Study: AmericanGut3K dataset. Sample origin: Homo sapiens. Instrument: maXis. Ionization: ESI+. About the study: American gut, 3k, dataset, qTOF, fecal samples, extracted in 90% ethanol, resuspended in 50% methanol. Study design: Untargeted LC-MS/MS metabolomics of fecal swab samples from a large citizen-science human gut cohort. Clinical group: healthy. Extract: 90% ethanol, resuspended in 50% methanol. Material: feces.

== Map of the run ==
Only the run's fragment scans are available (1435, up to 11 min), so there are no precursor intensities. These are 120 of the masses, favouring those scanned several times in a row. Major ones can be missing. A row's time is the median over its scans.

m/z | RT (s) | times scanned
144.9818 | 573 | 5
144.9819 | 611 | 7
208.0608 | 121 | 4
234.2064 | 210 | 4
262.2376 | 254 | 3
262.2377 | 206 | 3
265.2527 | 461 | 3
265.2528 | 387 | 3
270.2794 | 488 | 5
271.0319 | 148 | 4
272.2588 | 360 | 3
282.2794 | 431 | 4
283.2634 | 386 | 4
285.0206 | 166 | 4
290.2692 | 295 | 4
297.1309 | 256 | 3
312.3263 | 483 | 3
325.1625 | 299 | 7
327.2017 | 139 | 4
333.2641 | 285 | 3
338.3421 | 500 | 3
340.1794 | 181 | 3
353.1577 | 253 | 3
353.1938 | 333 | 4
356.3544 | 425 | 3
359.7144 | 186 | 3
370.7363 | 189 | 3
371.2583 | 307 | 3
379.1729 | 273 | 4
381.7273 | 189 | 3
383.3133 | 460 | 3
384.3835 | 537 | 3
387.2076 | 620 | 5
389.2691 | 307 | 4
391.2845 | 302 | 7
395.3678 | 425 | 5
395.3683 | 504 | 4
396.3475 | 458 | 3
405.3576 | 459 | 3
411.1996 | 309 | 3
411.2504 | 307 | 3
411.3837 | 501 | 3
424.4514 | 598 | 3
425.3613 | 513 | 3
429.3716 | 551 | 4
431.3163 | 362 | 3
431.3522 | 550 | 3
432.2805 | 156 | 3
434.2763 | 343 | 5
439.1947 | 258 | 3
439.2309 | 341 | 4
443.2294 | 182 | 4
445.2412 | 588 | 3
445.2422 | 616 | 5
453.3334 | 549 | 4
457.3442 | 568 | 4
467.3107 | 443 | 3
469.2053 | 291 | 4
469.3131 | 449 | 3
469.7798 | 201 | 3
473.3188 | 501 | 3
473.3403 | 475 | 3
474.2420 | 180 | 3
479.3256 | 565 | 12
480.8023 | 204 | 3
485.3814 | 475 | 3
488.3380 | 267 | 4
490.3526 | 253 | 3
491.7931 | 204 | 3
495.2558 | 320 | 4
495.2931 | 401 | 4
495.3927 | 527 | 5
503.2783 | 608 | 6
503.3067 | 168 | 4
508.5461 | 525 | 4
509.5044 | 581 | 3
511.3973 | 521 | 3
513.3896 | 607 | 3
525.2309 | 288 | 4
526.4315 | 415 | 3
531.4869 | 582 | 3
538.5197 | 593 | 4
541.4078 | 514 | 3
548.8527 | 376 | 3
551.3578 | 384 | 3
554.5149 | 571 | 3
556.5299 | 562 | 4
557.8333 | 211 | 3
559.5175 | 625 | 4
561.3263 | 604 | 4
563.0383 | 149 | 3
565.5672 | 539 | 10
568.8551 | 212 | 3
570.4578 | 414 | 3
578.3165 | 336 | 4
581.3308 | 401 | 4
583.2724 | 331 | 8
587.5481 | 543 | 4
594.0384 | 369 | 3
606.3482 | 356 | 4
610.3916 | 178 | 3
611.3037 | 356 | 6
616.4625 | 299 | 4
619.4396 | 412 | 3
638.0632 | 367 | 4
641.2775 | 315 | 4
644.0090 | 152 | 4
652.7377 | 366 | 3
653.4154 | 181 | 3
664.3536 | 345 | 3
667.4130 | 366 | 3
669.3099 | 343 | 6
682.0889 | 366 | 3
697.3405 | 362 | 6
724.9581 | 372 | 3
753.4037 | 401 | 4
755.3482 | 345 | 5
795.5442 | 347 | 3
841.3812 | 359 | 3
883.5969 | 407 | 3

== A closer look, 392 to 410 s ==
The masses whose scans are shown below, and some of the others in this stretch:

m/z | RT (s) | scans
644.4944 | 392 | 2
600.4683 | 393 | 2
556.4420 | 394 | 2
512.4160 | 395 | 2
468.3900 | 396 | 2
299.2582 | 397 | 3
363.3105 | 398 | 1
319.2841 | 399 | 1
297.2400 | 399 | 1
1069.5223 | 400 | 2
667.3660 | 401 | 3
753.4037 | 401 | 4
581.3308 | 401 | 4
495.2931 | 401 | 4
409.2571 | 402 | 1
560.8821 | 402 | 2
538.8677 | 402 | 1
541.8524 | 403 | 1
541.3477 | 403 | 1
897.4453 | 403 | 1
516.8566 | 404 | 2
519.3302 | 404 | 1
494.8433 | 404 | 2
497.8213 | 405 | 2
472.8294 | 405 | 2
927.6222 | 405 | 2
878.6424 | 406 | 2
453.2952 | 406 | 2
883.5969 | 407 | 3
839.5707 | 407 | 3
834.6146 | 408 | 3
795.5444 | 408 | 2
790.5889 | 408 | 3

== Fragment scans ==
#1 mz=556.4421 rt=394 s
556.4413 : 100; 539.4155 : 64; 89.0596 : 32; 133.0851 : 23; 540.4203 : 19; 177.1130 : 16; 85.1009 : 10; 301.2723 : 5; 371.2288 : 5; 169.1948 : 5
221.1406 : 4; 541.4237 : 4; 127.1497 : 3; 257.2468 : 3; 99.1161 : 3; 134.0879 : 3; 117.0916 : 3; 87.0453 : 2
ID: [M+NH4]+ of C28H58O9; a weak lead is Octaethylene glycol monododecyl ether, CCCCCCCCCCCCOCCOCCOCCOCCOCCOCCOCCOCCO or something close to it. Likely class: Organooxygen compounds.
Fragment ions:
m/z 85.1009 C6H13+
m/z 89.0596 C4H9O2+
m/z 99.1161 C7H15+
m/z 117.0916 C6H13O2+
m/z 133.0851 C6H13O3+
m/z 169.1948 C12H25+
m/z 177.1130 C8H17O4+
m/z 257.2468 C16H33O2+
m/z 301.2723 C18H37O3+
m/z 371.2288 C16H35O9+
m/z 539.4155 C28H59O9+ (loss of NH3)
m/z 556.4413 precursor

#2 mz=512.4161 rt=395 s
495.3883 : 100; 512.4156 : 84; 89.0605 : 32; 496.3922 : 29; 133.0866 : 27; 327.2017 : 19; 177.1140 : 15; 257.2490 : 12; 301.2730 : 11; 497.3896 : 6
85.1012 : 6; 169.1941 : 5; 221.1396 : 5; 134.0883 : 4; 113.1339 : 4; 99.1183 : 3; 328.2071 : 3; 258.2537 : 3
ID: [M+NH4]+ of C26H54O8; a weak lead is Dodecylheptaglycol, CCCCCCCCCCCCOCCOCCOCCOCCOCCOCCOCCO or something close to it. Likely class: Organooxygen compounds.
Fragment ions:
m/z 85.1012 C6H13+
m/z 89.0605 C4H9O2+
m/z 133.0866 C6H13O3+
m/z 169.1941 C12H25+
m/z 177.1140 C11H15NO+•
m/z 221.1396 C10H21O5+
m/z 257.2490 C16H33O2+
m/z 327.2017 C14H31O8+
m/z 495.3883 C26H55O8+ (loss of NH3)
m/z 512.4156 precursor

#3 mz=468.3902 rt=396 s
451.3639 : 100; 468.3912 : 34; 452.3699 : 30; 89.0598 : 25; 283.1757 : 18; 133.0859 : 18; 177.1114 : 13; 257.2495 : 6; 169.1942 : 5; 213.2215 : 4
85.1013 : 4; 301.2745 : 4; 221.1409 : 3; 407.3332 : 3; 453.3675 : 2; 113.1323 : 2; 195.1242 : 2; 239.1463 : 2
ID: Likely Hexaethylene glycol monododecyl ether, CCCCCCCCCCCCOCCOCCOCCOCCOCCOCCO or a close isomer (C24H50O7, [M+NH4]+). Likely class: Organooxygen compounds.
Fragment ions:
m/z 169.1942 C12H25+
m/z 213.2215 C14H29O+
m/z 283.1757 C12H27O7+
m/z 451.3639 C24H51O7+ (loss of NH3)
m/z 468.3912 precursor

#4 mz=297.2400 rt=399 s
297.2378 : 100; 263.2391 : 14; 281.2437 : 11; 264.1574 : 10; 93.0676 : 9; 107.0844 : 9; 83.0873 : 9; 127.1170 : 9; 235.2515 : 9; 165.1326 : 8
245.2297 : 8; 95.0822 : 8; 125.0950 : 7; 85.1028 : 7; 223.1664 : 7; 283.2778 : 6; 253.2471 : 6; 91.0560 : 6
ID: No formula scored well. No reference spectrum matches.

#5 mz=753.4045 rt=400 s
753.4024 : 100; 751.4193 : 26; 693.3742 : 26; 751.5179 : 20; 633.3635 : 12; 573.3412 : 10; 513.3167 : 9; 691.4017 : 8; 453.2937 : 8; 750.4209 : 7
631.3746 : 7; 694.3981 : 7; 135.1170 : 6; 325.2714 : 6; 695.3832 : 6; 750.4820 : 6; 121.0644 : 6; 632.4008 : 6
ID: Precursor loses C6H12O6 to 573.3412. Low-mass fragments fit 135.1170 C10H15+. No formula scored well. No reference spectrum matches.

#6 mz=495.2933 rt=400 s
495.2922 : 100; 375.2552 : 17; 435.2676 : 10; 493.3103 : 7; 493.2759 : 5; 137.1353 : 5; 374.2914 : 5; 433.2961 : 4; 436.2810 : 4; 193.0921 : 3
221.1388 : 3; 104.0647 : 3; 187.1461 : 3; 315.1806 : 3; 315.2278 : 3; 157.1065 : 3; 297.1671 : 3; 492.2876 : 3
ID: Ion formula probably C25H44NaO8+. A better scan would help confirm this.

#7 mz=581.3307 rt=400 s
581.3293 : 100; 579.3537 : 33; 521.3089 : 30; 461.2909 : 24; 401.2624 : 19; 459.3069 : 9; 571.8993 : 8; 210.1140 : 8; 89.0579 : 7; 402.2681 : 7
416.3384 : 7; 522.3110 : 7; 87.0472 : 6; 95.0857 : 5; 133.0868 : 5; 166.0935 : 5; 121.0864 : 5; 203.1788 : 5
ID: Ion formula probably C31H49O10+. A better scan would help confirm this.

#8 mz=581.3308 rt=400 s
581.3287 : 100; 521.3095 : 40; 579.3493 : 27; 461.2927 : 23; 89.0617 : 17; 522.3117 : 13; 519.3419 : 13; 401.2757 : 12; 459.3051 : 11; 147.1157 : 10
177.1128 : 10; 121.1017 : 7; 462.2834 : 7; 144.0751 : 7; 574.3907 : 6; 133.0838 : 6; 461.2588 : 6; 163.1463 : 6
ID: Ion formula probably C31H49O10+. A better scan would help confirm this.

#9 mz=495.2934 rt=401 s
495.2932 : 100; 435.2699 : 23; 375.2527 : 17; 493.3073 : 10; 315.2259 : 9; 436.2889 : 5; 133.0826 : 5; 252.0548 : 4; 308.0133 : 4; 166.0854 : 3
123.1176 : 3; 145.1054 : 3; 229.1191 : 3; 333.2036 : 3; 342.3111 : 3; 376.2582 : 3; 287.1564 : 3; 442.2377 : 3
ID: Likely formula C25H44O8 ([M+Na]+, ion C25H44NaO8+). A better scan would help confirm this.
Fragment ions:
m/z 123.1176 C9H15+
m/z 229.1191 C13H18NaO2+
m/z 333.2036 C18H30NaO4+
m/z 435.2699 C23H40NaO6+ (loss of C2H4O2)
m/z 495.2932 precursor

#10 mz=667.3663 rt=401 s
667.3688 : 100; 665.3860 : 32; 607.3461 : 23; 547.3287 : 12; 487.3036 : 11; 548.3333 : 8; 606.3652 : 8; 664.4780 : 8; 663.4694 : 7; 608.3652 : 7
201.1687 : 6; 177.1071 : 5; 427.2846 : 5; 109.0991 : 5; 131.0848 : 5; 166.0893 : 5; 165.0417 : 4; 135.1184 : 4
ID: Precursor loses C2H4O2 to 607.3461, C6H12O6 to 487.3036. Low-mass fragments fit 131.0848 C10H11+. No formula scored well. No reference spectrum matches.

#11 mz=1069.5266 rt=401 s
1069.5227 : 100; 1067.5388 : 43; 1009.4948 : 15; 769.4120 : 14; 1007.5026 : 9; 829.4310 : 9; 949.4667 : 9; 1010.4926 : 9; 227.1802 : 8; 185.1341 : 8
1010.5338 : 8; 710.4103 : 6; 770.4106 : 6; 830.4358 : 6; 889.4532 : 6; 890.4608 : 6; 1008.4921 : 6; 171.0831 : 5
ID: Ion formula probably C51H82NaO22+. A better scan would help confirm this.
Fragment ions:
m/z 227.1802 C17H23+
m/z 769.4120 C41H62NaO12+
m/z 889.4532 C45H70NaO16+
m/z 890.4608 C45H71NaO16+•
m/z 1009.4948 C49H78NaO20+ (loss of C2H4O2)
m/z 1069.5227 precursor

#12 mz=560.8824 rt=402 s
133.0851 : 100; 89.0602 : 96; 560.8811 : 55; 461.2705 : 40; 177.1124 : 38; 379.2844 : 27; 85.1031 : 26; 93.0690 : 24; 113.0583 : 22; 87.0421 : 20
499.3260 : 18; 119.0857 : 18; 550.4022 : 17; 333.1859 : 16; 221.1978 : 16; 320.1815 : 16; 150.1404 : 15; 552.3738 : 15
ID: Low-mass fragments fit 119.0857 C9H11+, 93.0690 C7H9+, 89.0602 C4H9O2+. Often a marker: 89.0602 (polyethylene glycol unit); isomers are possible. No formula scored well. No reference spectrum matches.

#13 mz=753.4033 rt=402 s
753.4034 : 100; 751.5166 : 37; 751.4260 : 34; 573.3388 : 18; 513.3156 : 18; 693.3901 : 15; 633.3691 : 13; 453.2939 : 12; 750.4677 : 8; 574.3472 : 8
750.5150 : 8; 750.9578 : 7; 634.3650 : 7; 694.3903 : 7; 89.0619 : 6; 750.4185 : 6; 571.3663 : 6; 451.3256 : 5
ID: Precursor loses C6H12O6 to 573.3388. No formula scored well. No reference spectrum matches.

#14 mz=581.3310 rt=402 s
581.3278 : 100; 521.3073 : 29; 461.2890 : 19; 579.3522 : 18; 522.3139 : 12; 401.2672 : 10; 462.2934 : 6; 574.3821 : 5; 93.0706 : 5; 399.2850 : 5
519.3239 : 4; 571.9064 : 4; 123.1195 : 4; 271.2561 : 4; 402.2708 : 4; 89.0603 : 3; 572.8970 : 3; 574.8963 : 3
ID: Ion formula probably C31H49O10+. A better scan would help confirm this.

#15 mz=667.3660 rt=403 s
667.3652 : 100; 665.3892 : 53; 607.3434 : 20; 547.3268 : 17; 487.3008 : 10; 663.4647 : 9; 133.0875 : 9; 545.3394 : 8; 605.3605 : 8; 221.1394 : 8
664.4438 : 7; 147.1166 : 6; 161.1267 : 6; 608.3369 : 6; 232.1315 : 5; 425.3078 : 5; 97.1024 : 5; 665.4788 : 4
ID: Precursor loses C2H4O2 to 607.3434, C6H12O6 to 487.3008. Low-mass fragments fit 147.1166 C11H15+. No formula scored well. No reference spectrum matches.

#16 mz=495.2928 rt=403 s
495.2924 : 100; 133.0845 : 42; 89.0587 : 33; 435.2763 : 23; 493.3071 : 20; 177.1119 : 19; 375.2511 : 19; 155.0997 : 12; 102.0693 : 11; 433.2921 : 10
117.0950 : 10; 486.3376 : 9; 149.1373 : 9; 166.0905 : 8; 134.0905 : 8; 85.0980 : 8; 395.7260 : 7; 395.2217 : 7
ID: Ion formula probably C25H44NaO8+.

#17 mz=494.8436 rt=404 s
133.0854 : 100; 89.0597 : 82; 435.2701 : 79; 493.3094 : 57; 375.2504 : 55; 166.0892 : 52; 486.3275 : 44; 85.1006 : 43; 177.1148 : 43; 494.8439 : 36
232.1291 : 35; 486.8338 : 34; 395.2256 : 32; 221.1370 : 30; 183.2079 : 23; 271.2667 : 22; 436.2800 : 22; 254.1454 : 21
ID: Low-mass fragments fit 89.0597 C4H9O2+, 85.1006 C6H13+. Often a marker: 89.0597 (polyethylene glycol unit); isomers are possible. No formula scored well. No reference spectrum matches.

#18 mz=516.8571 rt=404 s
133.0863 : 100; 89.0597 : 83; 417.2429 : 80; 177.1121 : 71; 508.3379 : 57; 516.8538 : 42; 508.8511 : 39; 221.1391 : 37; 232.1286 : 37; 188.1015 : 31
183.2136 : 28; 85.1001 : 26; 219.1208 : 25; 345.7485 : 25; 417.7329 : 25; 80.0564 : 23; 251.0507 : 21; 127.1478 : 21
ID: Low-mass fragments fit 133.0863 C6H13O3+, 127.1478 C9H19+, 89.0597 C4H9O2+. Often a marker: 133.0863 (polyethylene glycol unit), 89.0597 (polyethylene glycol unit); isomers are possible. No formula scored well. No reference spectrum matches.

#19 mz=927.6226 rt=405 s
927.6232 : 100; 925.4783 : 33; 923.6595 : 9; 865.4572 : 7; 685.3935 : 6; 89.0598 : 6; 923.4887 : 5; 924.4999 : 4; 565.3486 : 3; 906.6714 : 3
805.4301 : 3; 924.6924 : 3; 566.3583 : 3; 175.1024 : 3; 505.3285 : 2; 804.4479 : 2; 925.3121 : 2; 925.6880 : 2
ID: Low-mass fragments fit 89.0598 C4H9O2+. Often a marker: 89.0598 (polyethylene glycol unit); isomers are possible. No formula scored well. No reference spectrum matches.

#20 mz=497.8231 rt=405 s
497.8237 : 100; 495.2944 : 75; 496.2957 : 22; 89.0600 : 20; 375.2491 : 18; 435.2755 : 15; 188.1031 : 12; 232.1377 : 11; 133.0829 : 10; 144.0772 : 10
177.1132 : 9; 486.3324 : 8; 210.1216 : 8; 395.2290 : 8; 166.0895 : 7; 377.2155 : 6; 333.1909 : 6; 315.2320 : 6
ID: Low-mass fragments fit 89.0600 C4H9O2+. Often a marker: 89.0600 (polyethylene glycol unit); isomers are possible. No formula scored well. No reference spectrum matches.

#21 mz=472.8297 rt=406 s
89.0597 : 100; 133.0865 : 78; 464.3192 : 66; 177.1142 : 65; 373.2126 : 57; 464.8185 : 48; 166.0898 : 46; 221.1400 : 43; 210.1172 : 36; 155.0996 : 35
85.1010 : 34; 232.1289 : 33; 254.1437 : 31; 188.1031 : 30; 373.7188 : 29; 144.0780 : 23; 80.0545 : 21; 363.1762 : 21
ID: Low-mass fragments fit 133.0865 C6H13O3+, 89.0597 C4H9O2+, 85.1010 C6H13+. Often a marker: 133.0865 (polyethylene glycol unit), 89.0597 (polyethylene glycol unit); isomers are possible. No formula scored well. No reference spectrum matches.

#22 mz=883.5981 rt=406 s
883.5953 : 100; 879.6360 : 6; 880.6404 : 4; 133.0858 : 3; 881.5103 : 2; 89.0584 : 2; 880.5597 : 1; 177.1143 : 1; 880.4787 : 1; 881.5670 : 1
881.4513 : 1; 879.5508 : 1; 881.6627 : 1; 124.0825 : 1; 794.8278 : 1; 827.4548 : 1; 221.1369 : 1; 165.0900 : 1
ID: Ion formula probably C43H88NaO16+. Another ion of the same compound would help confirm this.

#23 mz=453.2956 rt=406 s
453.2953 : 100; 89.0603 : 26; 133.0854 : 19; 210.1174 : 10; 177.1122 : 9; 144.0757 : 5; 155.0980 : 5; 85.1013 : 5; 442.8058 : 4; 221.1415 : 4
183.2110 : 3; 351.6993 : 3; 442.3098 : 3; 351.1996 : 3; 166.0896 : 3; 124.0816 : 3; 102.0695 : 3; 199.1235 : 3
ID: Low-mass fragments fit 144.0757 C5H10N3O2+, 89.0603 C4H9O2+, 85.1013 C6H13+. Often a marker: 89.0603 (polyethylene glycol unit); isomers are possible. No formula scored well. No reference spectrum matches.

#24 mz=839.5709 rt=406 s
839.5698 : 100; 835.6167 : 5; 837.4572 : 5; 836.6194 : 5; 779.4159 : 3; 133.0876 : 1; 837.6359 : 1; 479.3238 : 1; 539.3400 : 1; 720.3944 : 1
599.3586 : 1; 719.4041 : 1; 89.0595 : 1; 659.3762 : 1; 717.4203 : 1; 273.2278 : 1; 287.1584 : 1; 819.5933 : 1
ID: Ion formula probably C41H84NaO15+. Another ion of the same compound would help confirm this.

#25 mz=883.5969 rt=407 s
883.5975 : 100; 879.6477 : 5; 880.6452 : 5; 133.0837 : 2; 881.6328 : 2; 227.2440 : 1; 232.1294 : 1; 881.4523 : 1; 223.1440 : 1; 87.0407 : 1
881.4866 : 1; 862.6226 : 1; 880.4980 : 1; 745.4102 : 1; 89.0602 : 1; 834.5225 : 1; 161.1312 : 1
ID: Ion formula probably C43H88NaO16+. Another ion of the same compound would help confirm this.

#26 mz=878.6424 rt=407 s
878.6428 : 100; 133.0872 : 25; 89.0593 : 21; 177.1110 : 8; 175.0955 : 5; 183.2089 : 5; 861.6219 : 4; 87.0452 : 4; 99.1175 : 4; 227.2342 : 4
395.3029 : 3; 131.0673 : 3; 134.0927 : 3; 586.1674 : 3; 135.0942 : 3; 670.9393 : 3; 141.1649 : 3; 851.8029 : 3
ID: Ion formula probably C43H92NO16+. A better scan would help confirm this.

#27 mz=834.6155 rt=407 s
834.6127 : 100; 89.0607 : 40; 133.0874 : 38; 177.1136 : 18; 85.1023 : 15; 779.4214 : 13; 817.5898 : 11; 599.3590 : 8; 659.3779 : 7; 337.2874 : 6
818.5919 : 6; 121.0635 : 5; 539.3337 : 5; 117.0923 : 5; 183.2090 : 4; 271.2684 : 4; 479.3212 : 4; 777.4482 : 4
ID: Ion formula probably C41H88NO15+. A better scan would help confirm this.

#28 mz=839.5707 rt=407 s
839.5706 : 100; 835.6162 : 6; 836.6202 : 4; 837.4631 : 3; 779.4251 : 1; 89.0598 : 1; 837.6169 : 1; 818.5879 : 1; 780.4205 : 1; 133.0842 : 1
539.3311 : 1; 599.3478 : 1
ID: Ion formula probably C41H84NaO15+. Another ion of the same compound would help confirm this.

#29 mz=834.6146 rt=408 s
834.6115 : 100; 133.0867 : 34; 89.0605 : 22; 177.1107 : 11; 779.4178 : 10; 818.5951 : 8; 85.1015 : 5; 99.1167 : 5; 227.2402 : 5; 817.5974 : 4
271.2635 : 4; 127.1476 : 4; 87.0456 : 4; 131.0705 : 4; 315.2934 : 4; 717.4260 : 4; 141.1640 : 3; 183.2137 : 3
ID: Ion formula probably C41H88NO15+.
Possible structures for C41H84O15 [M+NH4]+ (probability):
CCCCCCCCCCCCCOCCOCCOCCOCCOCCOCCOCCOCCOCCOCCOCCOCCOCCOCCO (0.32)
CC(C)CCCCCCCCCCOCCOCCOCCOCCOCCOCCOCCOCCOCCOCCOCCOCCOCCOCCO (0.05)
other (0.63)
Fragment ions:
m/z 85.1015 C6H13+
m/z 89.0605 C4H9O2+
m/z 99.1167 C7H15+
m/z 127.1476 C9H19+
m/z 131.0705 C6H11O3+
m/z 133.0867 C6H13O3+
m/z 141.1640 C10H21+
m/z 271.2635 C17H35O2+
m/z 315.2934 C22H37N+•
m/z 834.6115 precursor

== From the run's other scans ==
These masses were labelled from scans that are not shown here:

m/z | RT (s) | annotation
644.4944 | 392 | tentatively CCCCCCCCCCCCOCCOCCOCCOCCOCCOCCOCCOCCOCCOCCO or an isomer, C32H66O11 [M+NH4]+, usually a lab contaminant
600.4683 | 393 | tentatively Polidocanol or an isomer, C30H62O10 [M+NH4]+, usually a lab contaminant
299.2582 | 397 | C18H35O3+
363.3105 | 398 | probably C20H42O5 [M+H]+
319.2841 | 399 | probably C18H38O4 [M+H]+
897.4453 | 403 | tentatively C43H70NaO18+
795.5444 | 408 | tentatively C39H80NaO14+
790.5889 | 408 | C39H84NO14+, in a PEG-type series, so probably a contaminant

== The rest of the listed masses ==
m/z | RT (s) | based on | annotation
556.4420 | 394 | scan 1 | tentatively Octaethylene glycol monododecyl ether or an isomer, C28H58O9 [M+NH4]+, usually a lab contaminant
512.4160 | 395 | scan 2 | tentatively Dodecylheptaglycol or an isomer, C26H54O8 [M+NH4]+, usually a lab contaminant
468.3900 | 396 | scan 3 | likely Hexaethylene glycol monododecyl ether or an isomer, C24H50O7 [M+NH4]+, usually a lab contaminant
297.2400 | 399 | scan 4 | unlabelled
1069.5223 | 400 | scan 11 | tentatively C51H82NaO22+
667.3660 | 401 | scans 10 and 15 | unlabelled
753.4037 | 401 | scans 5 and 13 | unlabelled
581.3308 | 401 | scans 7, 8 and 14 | tentatively C31H49O10+
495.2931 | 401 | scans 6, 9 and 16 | probably C25H44O8 [M+Na]+
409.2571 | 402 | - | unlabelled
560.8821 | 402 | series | probably a PEG-type polymer or detergent, one of a series with steps of C2H4O
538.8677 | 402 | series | probably a PEG-type polymer or detergent, one of a series with steps of C2H4O
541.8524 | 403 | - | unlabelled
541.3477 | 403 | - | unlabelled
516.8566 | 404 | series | probably a PEG-type polymer or detergent, one of a series with steps of C2H4O
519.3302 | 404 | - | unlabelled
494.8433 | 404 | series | probably a PEG-type polymer or detergent, one of a series with steps of C2H4O
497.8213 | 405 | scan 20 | unlabelled
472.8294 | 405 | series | probably a PEG-type polymer or detergent, one of a series with steps of C2H4O
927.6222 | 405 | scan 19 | unlabelled
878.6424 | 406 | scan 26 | tentatively C43H92NO16+, in a PEG-type series, so probably a contaminant
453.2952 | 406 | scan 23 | unlabelled
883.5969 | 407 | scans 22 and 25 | tentatively C43H88NaO16+
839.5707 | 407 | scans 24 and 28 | tentatively C41H84NaO15+
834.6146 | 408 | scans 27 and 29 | tentatively C41H88NO15+, in a PEG-type series, so probably a contaminant